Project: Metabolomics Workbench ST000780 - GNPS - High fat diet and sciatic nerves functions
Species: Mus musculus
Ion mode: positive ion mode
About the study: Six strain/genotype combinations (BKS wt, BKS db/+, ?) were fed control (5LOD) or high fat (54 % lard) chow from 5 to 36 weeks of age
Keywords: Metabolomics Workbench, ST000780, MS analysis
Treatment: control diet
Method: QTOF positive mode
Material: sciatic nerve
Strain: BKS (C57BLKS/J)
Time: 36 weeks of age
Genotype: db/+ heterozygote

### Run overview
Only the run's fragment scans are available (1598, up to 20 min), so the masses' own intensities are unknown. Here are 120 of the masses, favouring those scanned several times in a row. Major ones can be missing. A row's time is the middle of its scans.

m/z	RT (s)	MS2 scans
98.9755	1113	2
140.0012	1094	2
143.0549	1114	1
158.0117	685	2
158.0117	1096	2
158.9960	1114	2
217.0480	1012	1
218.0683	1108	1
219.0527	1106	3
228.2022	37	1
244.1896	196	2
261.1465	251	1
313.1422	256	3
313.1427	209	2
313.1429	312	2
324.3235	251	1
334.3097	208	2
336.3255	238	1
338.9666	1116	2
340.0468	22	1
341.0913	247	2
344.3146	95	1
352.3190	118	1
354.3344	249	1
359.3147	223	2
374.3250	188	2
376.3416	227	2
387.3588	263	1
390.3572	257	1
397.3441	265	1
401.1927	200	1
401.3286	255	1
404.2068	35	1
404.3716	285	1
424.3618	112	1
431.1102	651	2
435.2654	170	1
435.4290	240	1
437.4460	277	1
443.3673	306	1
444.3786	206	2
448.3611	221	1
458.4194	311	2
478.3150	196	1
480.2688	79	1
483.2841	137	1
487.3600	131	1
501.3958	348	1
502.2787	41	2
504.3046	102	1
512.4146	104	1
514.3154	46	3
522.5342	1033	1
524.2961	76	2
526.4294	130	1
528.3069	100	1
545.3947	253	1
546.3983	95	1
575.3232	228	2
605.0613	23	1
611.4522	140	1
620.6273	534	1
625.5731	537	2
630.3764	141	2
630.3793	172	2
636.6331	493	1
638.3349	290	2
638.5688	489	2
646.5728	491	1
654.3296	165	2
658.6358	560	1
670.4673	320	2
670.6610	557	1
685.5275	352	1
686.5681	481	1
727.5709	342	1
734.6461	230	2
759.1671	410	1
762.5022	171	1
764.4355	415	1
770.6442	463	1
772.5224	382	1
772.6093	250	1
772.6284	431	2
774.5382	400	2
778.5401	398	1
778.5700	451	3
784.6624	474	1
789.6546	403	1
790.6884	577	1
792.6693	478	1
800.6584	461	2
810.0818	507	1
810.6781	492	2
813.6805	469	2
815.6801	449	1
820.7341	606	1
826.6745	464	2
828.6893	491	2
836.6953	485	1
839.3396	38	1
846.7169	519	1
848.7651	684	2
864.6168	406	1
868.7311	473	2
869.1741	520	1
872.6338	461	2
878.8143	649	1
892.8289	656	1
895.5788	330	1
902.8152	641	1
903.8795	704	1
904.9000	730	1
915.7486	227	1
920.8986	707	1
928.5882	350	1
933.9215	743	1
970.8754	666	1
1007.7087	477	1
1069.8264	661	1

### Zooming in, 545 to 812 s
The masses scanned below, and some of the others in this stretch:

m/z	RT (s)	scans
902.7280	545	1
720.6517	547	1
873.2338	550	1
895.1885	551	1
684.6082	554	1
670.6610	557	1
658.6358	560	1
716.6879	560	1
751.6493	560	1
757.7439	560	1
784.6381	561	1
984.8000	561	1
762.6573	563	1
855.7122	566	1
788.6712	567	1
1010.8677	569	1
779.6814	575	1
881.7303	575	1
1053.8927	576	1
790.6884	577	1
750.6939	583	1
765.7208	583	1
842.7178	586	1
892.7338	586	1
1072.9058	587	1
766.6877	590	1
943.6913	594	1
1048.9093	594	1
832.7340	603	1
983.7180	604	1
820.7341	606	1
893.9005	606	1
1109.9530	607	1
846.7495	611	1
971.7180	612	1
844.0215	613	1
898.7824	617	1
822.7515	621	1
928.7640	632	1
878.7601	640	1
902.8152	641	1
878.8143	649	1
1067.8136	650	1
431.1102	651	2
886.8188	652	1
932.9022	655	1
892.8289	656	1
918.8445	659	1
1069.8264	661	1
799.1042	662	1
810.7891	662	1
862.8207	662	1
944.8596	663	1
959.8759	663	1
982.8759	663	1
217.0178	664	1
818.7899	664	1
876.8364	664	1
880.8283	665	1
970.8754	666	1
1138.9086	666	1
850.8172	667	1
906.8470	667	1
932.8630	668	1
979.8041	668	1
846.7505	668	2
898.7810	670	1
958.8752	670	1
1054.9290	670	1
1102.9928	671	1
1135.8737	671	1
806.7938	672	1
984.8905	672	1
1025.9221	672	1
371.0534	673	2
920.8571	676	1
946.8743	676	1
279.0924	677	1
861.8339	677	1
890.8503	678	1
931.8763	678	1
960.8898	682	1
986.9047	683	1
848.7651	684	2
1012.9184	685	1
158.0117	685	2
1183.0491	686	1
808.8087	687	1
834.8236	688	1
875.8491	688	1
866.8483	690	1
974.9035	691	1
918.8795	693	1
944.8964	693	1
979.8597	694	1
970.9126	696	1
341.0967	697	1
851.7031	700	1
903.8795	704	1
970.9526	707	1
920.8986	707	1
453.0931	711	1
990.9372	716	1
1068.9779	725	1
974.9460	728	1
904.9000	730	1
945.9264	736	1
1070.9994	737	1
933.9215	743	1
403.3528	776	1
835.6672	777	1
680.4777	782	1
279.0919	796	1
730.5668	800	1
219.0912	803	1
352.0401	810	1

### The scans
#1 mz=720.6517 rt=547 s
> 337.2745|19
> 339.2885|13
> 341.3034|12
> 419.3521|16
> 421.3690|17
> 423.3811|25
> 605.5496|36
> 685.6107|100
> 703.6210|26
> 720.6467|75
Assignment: Ion formula probably C45H86NO5+.
Annotated peaks:
- 337.2745 = C21H37O3+
- 339.2885 = C21H39O3+
- 341.3034 = C21H41O3+
- 419.3521 = C27H47O3+
- 421.3690 = C27H49O3+
- 423.3811 = C27H51O3+
- 605.5496 = C39H73O4+
- 685.6107 = C45H81O4+ (loss of H2O + NH3)
- 703.6210 = C45H83O5+ (loss of NH3)
- 720.6467 = C45H86NO5+ precursor

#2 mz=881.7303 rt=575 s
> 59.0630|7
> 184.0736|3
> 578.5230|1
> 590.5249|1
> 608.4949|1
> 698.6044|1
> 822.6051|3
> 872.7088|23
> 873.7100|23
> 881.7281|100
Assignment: Ion formula probably C55H97N2O6+. This ion alone may not settle the call.

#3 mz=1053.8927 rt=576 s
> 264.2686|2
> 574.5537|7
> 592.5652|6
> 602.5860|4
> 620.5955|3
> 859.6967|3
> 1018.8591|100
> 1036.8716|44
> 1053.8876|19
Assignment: Neutral losses: NH3 to 1036.8716, H2O + NH3 to 1018.8591.

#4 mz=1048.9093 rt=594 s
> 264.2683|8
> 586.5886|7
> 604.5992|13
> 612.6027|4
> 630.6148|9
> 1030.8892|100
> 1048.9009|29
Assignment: Ion formula probably C64H122NO9+.

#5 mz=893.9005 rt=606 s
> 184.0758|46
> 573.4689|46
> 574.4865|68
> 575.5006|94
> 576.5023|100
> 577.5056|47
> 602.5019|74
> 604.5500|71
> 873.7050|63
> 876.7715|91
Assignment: No annotation.

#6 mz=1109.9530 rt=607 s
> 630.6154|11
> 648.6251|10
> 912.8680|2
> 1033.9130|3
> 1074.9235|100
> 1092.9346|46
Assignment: Ion C66H129N2O10+, likely [M+NH4]+ of C66H125NO10; structure open.
Annotated peaks:
- 630.6154 = C42H80NO2+
- 648.6251 = C42H82NO3+
- 1074.9235 = C66H124NO9+ (loss of H2O + NH3)
- 1092.9346 = C66H126NO10+ (loss of NH3)
Candidates for C66H125NO10 [M+NH4]+, with the chance of each:
- CCCCCCCCC=CCCCCCCCC(=O)OCCCCCCCCCCCCCCCCCCCCCCCCCCCC(=O)NC(COC1OC(CO)C(O)C(O)C1O)C(O)C=CCCCCCCCCC, p=0.14
- CCCCCCC=CCCCCCCCCCC(=O)OC1C(OCC(NC(=O)C(O)CCCCCCCCCCCCCCCCCCCCCC)C(O)C=CCCCCCCCCCCCCC)OC(CO)C(O)C1O, p=0.14
- CCCCCCCCC=CCCCCCCCC(=O)OCCCCCCCCCCCCCCCCCCCCCCCC(=O)NC(COC1OC(CO)C(O)C(O)C1O)C(O)C=CCCCCCCCCCCCCC (in silico), p=0.07
- CCCCCCCCCCCCCC=CC(O)C(COC1OC(CO)C(O)C(O)C1O)NC(=O)CCCCCCCCCCCC=CCCCCCCCCCCCCCCOC(=O)CCCCCCCCCCCCC, p=0.04
- other, p=0.61

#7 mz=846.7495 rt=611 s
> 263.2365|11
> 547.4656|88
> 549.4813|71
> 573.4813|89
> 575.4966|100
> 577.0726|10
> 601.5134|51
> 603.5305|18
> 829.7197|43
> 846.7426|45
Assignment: The ion is C53H100NO6+. This scan alone may not settle the call. Some main peaks are unassigned, so the spectrum may be mixed.

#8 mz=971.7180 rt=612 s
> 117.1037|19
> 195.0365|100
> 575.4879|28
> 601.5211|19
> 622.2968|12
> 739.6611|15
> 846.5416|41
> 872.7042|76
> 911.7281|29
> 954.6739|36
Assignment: Ion formula probably C57H100N2O8P+.

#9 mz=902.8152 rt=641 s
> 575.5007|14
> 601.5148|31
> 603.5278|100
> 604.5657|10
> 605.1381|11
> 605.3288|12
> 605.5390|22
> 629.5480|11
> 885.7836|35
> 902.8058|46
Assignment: The ion is C57H108NO6+.

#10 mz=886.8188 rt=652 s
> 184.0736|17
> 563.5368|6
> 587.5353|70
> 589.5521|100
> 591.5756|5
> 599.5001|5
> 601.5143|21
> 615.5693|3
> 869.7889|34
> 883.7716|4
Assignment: Ion formula probably C57H108NO5+.

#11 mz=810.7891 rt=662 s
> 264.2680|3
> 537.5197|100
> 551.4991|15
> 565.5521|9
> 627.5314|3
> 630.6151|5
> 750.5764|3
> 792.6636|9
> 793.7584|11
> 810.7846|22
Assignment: The ion is C51H104NO5+. This scan alone may not settle the call.

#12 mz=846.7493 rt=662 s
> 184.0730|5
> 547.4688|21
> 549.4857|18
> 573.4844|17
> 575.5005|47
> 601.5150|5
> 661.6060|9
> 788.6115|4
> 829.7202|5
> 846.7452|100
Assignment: triacylglycerol; TG 50:3; C53H96O6; [M+NH4]+.
Annotated peaks:
- 547.4688 = C35H63O4+
- 549.4857 = C35H65O4+
- 573.4844 = C37H65O4+
- 575.5005 = C37H67O4+
- 846.7452 = C53H100NO6+ precursor

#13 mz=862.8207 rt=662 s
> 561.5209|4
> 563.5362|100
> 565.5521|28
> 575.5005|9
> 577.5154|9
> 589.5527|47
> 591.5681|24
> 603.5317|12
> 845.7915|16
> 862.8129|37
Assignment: The ion is C55H108NO5+. Class: Glycerolipids.
Annotated peaks:
- 565.5521 = C37H73O3+
- 589.5527 = C39H73O3+
- 591.5681 = C39H75O3+
- 845.7915 = C55H105O5+ (loss of NH3)
- 862.8129 = C55H108NO5+ precursor

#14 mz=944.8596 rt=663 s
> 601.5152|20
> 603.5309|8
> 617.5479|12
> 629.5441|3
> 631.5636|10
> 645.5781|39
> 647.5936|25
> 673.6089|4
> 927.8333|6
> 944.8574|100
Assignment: triacylglycerol; TG 57:3; C60H110O6; [M+NH4]+. Sum composition; the individual chains are not resolved.
Annotated peaks:
- 603.5309 = C39H71O4+
- 617.5479 = C40H73O4+
- 631.5636 = C41H75O4+
- 645.5781 = C42H77O4+
- 647.5936 = C42H79O4+
- 673.6089 = C44H81O4+
- 927.8333 = C60H111O6+ (loss of NH3)
- 944.8574 = C60H114NO6+ precursor

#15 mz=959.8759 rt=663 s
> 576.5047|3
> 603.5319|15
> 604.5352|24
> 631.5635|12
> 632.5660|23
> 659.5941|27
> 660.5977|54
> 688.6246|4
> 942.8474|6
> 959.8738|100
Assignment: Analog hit: TG 56:3 | [M+NH4]+ | delta +29.0265 | +CH3N. Likely C60H111NO6, observed as [M+NH4]+. The link is tentative.
Annotated peaks:
- 688.6246 = C44H82NO4+
- 942.8474 = C60H112NO6+ (loss of NH3)
- 959.8738 = C60H115N2O6+ precursor

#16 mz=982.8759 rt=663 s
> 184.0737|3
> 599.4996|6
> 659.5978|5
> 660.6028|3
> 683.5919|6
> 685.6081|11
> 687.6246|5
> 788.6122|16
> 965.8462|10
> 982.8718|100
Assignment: Formula only (level 4): ion C63H116NO6+; adduct uncertain.
Annotated peaks:
- 659.5978 = C43H79O4+
- 660.6028 = C43H80O4+•
- 687.6246 = C45H83O4+
- 982.8718 = C63H116NO6+ precursor

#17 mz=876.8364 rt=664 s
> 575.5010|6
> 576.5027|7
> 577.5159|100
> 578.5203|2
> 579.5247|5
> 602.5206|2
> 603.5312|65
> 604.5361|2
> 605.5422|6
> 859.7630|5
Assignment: Ion C56H110NO5+, likely [M+NH4]+ of C56H106O5; structure open. Class: Glycerolipids.
Annotated peaks:
- 577.5159 = C37H69O4+

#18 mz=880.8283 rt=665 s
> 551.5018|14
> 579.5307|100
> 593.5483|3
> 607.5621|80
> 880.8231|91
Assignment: Level 3: TG 52:0 | C55H106O6 | [M+NH4]+.
Annotated peaks:
- 551.5018 = C35H67O4+
- 880.8231 = C55H110NO6+ precursor

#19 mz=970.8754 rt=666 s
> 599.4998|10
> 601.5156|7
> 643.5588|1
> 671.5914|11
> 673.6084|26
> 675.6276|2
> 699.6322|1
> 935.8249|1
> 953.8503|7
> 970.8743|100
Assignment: Lipid: TG 59:4 (C62H112O6, [M+NH4]+).
Annotated peaks:
- 599.4998 = C39H67O4+
- 601.5156 = C39H69O4+
- 675.6276 = C44H83O4+
- 953.8503 = C62H113O6+ (loss of NH3)
- 970.8743 = C62H116NO6+ precursor

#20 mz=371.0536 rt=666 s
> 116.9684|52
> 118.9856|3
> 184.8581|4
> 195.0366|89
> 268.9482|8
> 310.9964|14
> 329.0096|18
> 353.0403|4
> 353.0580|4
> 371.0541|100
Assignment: Reads as metal adduct ion.

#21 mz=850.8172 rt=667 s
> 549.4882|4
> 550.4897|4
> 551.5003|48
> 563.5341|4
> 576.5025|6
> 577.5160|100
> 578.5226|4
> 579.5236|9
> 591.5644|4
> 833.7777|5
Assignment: Ion formula probably C54H108NO5+.

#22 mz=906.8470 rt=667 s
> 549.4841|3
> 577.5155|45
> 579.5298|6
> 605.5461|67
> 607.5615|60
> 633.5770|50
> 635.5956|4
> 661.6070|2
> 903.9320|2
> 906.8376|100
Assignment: Level 3: TG 54:1 | C57H108O6 | [M+NH4]+.
Annotated peaks:
- 577.5155 = C37H69O4+
- 635.5956 = C41H79O4+

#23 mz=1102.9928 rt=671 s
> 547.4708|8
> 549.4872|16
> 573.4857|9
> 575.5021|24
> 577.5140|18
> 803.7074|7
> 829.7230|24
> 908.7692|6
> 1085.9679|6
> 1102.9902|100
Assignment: Ion formula probably C69H132NO8+.

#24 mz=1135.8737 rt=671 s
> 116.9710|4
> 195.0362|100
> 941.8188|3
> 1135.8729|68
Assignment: Tentatively the lipid PE 64:11 (C69H116NO8P, [M+NH4]+).

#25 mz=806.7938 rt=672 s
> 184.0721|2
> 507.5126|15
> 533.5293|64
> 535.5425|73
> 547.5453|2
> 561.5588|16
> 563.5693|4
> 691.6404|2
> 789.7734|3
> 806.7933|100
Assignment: Ion formula probably C52H104NO4+.
Annotated peaks:
- 507.5126 = C34H67O2+
- 533.5293 = C36H69O2+
- 535.5425 = C36H71O2+
- 561.5588 = C38H73O2+
- 789.7734 = C52H101O4+ (loss of NH3)
- 806.7933 = C52H104NO4+ precursor

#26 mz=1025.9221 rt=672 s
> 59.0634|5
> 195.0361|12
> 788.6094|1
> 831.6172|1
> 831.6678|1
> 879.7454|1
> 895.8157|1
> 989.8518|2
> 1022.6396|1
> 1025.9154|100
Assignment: Ion formula probably C65H121N2O6+. This ion alone may not settle the call.

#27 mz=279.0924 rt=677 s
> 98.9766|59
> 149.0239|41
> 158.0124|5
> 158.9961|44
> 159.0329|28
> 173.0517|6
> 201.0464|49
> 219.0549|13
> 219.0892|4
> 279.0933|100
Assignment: The ion is C18H16OP+. Some main peaks are unassigned, so the spectrum may be mixed.

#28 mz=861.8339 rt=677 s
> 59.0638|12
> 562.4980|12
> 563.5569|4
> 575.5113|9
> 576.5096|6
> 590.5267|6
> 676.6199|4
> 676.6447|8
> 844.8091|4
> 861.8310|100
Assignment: Neutral losses: NH3 to 844.8091.

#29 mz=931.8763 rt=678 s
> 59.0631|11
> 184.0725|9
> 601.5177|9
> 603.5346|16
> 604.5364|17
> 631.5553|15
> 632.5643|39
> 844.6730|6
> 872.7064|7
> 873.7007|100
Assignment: The ion is C59H115N2O5+. This ion alone may not settle the call.

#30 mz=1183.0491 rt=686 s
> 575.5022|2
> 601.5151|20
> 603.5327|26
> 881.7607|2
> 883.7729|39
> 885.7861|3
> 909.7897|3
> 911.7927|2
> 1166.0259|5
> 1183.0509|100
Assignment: Ion C75H140NO8+, likely [M+NH4]+ of C75H136O8; structure open.

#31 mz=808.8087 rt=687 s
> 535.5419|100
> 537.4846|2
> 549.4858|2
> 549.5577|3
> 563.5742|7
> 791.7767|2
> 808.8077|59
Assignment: Ion C52H106NO4+, likely [M+NH4]+ of C52H102O4; structure open. Class: Fatty Acyls.
Annotated peaks:
- 535.5419 = C36H71O2+
- 563.5742 = C38H75O2+
- 808.8077 = C52H106NO4+ precursor
Candidates for C52H102O4 [M+NH4]+, with the chance of each:
- 2-hexadecanoyloxyicosyl hexadecanoate, CCCCCCCCCCCCCCCCCCC(COC(=O)CCCCCCCCCCCCCCC)OC(=O)CCCCCCCCCCCCCCC, p=0.14
- CCCCCCCCCCCCCCCCCCOC(=O)CCCCCCCCCCC(CCCCCC)OC(=O)CCCCCCCCCCCCCCC (in silico), p=0.03
- other, p=0.83

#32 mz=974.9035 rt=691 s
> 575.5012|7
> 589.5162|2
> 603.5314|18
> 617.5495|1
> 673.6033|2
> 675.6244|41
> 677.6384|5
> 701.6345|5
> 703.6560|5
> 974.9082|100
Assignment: Lipid: TG 59:2 (C62H116O6, [M+NH4]+).
Annotated peaks:
- 575.5012 = C37H67O4+
- 589.5162 = C38H69O4+
- 603.5314 = C39H71O4+
- 701.6345 = C45H83NO4+•
- 703.6560 = C46H87O4+
- 974.9082 = C62H120NO6+ precursor

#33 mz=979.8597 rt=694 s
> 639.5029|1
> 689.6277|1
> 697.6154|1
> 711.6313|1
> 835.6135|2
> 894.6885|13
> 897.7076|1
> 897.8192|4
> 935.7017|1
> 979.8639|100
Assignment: Elutes with scan 32, and together they fit one molecule, C62H116O6, as [M+NH4]+ there and [M+Na]+ here. That would make the ion C62H116NaO6+.

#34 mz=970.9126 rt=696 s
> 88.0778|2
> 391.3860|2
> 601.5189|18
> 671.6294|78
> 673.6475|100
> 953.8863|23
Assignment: Ion formula probably C63H120NO5+.
Annotated peaks:
- 601.5189 = C39H69O4+
- 673.6475 = C45H85O3+
- 953.8863 = C63H117O5+ (loss of NH3)

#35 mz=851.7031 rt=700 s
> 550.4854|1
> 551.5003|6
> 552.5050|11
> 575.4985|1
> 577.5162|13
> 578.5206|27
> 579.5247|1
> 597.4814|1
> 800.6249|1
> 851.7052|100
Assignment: Ion formula probably C53H96NaO6+. This ion alone may not settle the call.

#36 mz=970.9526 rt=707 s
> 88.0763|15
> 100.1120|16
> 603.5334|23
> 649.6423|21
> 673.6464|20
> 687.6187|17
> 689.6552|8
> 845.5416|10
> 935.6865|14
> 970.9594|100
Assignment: Low-mass fragments fit 100.1120 C6H14N+, 88.0763 C4H10NO+.

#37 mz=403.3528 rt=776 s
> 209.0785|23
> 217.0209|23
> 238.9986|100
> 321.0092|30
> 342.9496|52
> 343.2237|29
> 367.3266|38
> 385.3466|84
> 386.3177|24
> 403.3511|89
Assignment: No annotation.

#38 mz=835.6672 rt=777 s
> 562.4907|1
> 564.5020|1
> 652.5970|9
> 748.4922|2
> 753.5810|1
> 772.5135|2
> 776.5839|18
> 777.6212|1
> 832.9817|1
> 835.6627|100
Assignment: The ion is C47H93N2NaO6P+.

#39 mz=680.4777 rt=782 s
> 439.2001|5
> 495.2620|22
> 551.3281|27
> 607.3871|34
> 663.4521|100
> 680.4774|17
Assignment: Likely Tris(2,4-di-tert-butylphenyl)phosphate, CC(C)(C)c1ccc(OP(=O)(Oc2ccc(C(C)(C)C)cc2C(C)(C)C)Oc2ccc(C(C)(C)C)cc2C(C)(C)C)c(C(C)(C)C)c1 (C42H63O4P, [M+NH4]+). Class: Organic phosphoric acids and derivatives.
Annotated peaks:
- 551.3281 = C34H48O4P+
- 663.4521 = C42H64O4P+ (loss of NH3)
- 680.4774 = C42H67NO4P+ precursor
Candidates for C42H63O4P [M+NH4]+, with the chance of each:
- Tris(2,4-di-tert-butylphenyl)phosphate, CC(C)(C)c1ccc(OP(=O)(Oc2ccc(C(C)(C)C)cc2C(C)(C)C)Oc2ccc(C(C)(C)C)cc2C(C)(C)C)c(C(C)(C)C)c1, p=0.73
- tris(3,5-ditert-butylphenyl) phosphate, CC(C)(C)c1cc(OP(=O)(Oc2cc(C(C)(C)C)cc(C(C)(C)C)c2)Oc2cc(C(C)(C)C)cc(C(C)(C)C)c2)cc(C(C)(C)C)c1, p=0.04
- other, p=0.23

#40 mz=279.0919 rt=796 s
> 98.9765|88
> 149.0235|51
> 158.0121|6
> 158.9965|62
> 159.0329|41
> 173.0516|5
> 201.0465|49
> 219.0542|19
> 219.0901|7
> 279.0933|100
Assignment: The ion is C18H16OP+. Some main peaks are unassigned, so the spectrum may be mixed.

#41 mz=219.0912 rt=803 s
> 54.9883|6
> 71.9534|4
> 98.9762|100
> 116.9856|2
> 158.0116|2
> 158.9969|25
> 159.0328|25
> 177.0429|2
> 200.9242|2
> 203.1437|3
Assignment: Reads as metal adduct ion.

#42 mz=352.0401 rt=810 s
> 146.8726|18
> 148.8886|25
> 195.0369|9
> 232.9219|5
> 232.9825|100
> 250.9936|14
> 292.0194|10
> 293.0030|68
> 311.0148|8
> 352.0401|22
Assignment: Unknown.

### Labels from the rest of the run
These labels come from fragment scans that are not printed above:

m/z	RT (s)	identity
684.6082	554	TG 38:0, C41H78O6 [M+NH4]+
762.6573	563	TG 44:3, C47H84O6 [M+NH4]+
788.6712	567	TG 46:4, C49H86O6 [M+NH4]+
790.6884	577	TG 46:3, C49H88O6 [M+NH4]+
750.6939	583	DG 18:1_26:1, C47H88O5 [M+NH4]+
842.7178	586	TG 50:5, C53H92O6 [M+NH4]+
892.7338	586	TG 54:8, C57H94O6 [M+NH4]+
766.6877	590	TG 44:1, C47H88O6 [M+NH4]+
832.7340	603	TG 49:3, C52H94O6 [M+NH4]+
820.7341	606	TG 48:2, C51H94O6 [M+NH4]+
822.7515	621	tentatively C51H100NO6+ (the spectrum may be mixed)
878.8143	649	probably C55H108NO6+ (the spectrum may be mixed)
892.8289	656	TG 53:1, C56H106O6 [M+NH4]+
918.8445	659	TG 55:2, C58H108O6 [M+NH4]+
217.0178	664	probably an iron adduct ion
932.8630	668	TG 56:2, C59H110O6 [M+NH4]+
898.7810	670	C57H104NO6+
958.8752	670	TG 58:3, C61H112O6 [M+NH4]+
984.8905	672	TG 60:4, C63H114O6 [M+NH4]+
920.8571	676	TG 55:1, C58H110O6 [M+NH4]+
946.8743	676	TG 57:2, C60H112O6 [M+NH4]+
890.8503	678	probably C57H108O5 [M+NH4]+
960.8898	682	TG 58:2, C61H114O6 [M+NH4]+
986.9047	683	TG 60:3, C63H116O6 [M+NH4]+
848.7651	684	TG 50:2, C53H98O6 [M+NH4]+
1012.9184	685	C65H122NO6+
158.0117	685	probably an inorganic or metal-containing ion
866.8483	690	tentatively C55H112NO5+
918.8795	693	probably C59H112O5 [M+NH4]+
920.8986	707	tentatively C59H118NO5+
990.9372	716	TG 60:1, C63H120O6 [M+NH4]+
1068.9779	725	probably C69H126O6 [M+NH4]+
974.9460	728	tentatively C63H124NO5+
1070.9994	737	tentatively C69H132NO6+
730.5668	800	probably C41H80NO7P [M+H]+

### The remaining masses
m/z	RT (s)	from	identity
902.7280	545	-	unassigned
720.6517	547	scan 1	tentatively C45H86NO5+
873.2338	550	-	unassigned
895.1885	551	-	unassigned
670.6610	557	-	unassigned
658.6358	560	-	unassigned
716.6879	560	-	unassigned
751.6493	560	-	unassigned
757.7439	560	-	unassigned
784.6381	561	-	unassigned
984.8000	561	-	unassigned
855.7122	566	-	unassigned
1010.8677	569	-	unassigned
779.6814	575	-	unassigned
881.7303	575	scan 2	tentatively C55H97N2O6+
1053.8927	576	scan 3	unassigned
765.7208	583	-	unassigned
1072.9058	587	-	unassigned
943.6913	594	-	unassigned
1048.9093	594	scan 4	tentatively C64H122NO9+
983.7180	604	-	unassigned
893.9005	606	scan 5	unassigned
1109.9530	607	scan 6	probably C66H125NO10 [M+NH4]+
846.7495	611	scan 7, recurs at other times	probably C53H100NO6+ (the spectrum may be mixed) (perhaps background, or a peak's tail)
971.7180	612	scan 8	tentatively C57H100N2O8P+
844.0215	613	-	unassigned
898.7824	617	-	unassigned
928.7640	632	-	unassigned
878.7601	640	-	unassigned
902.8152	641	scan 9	probably C57H108NO6+
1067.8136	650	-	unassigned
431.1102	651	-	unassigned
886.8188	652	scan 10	tentatively C57H108NO5+
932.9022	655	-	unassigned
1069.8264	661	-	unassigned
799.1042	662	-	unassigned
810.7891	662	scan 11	probably C51H104NO5+
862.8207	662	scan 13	C55H108NO5+
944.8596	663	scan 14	TG 57:3, C60H110O6 [M+NH4]+
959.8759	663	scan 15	probably C60H111NO6 [M+NH4]+
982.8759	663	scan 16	C63H116NO6+
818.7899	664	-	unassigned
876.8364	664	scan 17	probably C56H106O5 [M+NH4]+
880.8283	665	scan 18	TG 52:0, C55H106O6 [M+NH4]+
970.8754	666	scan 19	TG 59:4, C62H112O6 [M+NH4]+
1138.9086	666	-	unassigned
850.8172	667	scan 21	tentatively C54H108NO5+
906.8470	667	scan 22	TG 54:1, C57H108O6 [M+NH4]+
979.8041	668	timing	probably [M+K]+ of the molecule that gives 958.8752 (TG 58:3)
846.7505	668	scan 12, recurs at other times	TG 50:3, C53H96O6 [M+NH4]+ (perhaps background, or a peak's tail)
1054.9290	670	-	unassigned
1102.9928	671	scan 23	tentatively C69H132NO8+
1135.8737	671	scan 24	tentatively PE 64:11, C69H116NO8P [M+NH4]+
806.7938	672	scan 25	tentatively C52H104NO4+
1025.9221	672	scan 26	tentatively C65H121N2O6+
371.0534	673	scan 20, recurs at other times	probably a metal adduct ion (perhaps background, or a peak's tail)
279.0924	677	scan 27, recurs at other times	probably C18H16OP+ (the spectrum may be mixed) (perhaps background, or a peak's tail)
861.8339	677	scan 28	unassigned
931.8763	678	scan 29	probably C59H115N2O5+
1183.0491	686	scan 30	probably C75H136O8 [M+NH4]+
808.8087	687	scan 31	probably C52H102O4 [M+NH4]+
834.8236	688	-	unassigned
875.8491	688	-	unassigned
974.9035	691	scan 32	TG 59:2, C62H116O6 [M+NH4]+
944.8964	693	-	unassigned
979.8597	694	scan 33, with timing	probably [M+Na]+ of the molecule that gives 974.9035 (TG 59:2)
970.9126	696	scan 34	tentatively C63H120NO5+
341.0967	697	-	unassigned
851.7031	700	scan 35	tentatively C53H96NaO6+
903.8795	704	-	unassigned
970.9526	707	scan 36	unassigned
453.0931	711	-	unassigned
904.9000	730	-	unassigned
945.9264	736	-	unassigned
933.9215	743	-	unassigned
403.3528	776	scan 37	unassigned
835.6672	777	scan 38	probably C47H93N2NaO6P+
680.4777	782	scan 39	likely Tris(2,4-di-tert-butylphenyl)phosphate, C42H63O4P [M+NH4]+, usually a lab contaminant
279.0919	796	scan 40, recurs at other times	probably C18H16OP+ (the spectrum may be mixed) (perhaps background, or a peak's tail)
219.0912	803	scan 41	probably a metal adduct ion
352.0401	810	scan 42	unassigned

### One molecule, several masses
- At 670 s, 2 masses probably come from one molecule, TG 58:3 (C61H112O6): 958.8752 [M+NH4]+ and 979.8041 [M+K]+.
- At 691 s, 2 masses probably come from one molecule, TG 59:2 (C62H116O6): 974.9035 [M+NH4]+ and 979.8597 [M+Na]+.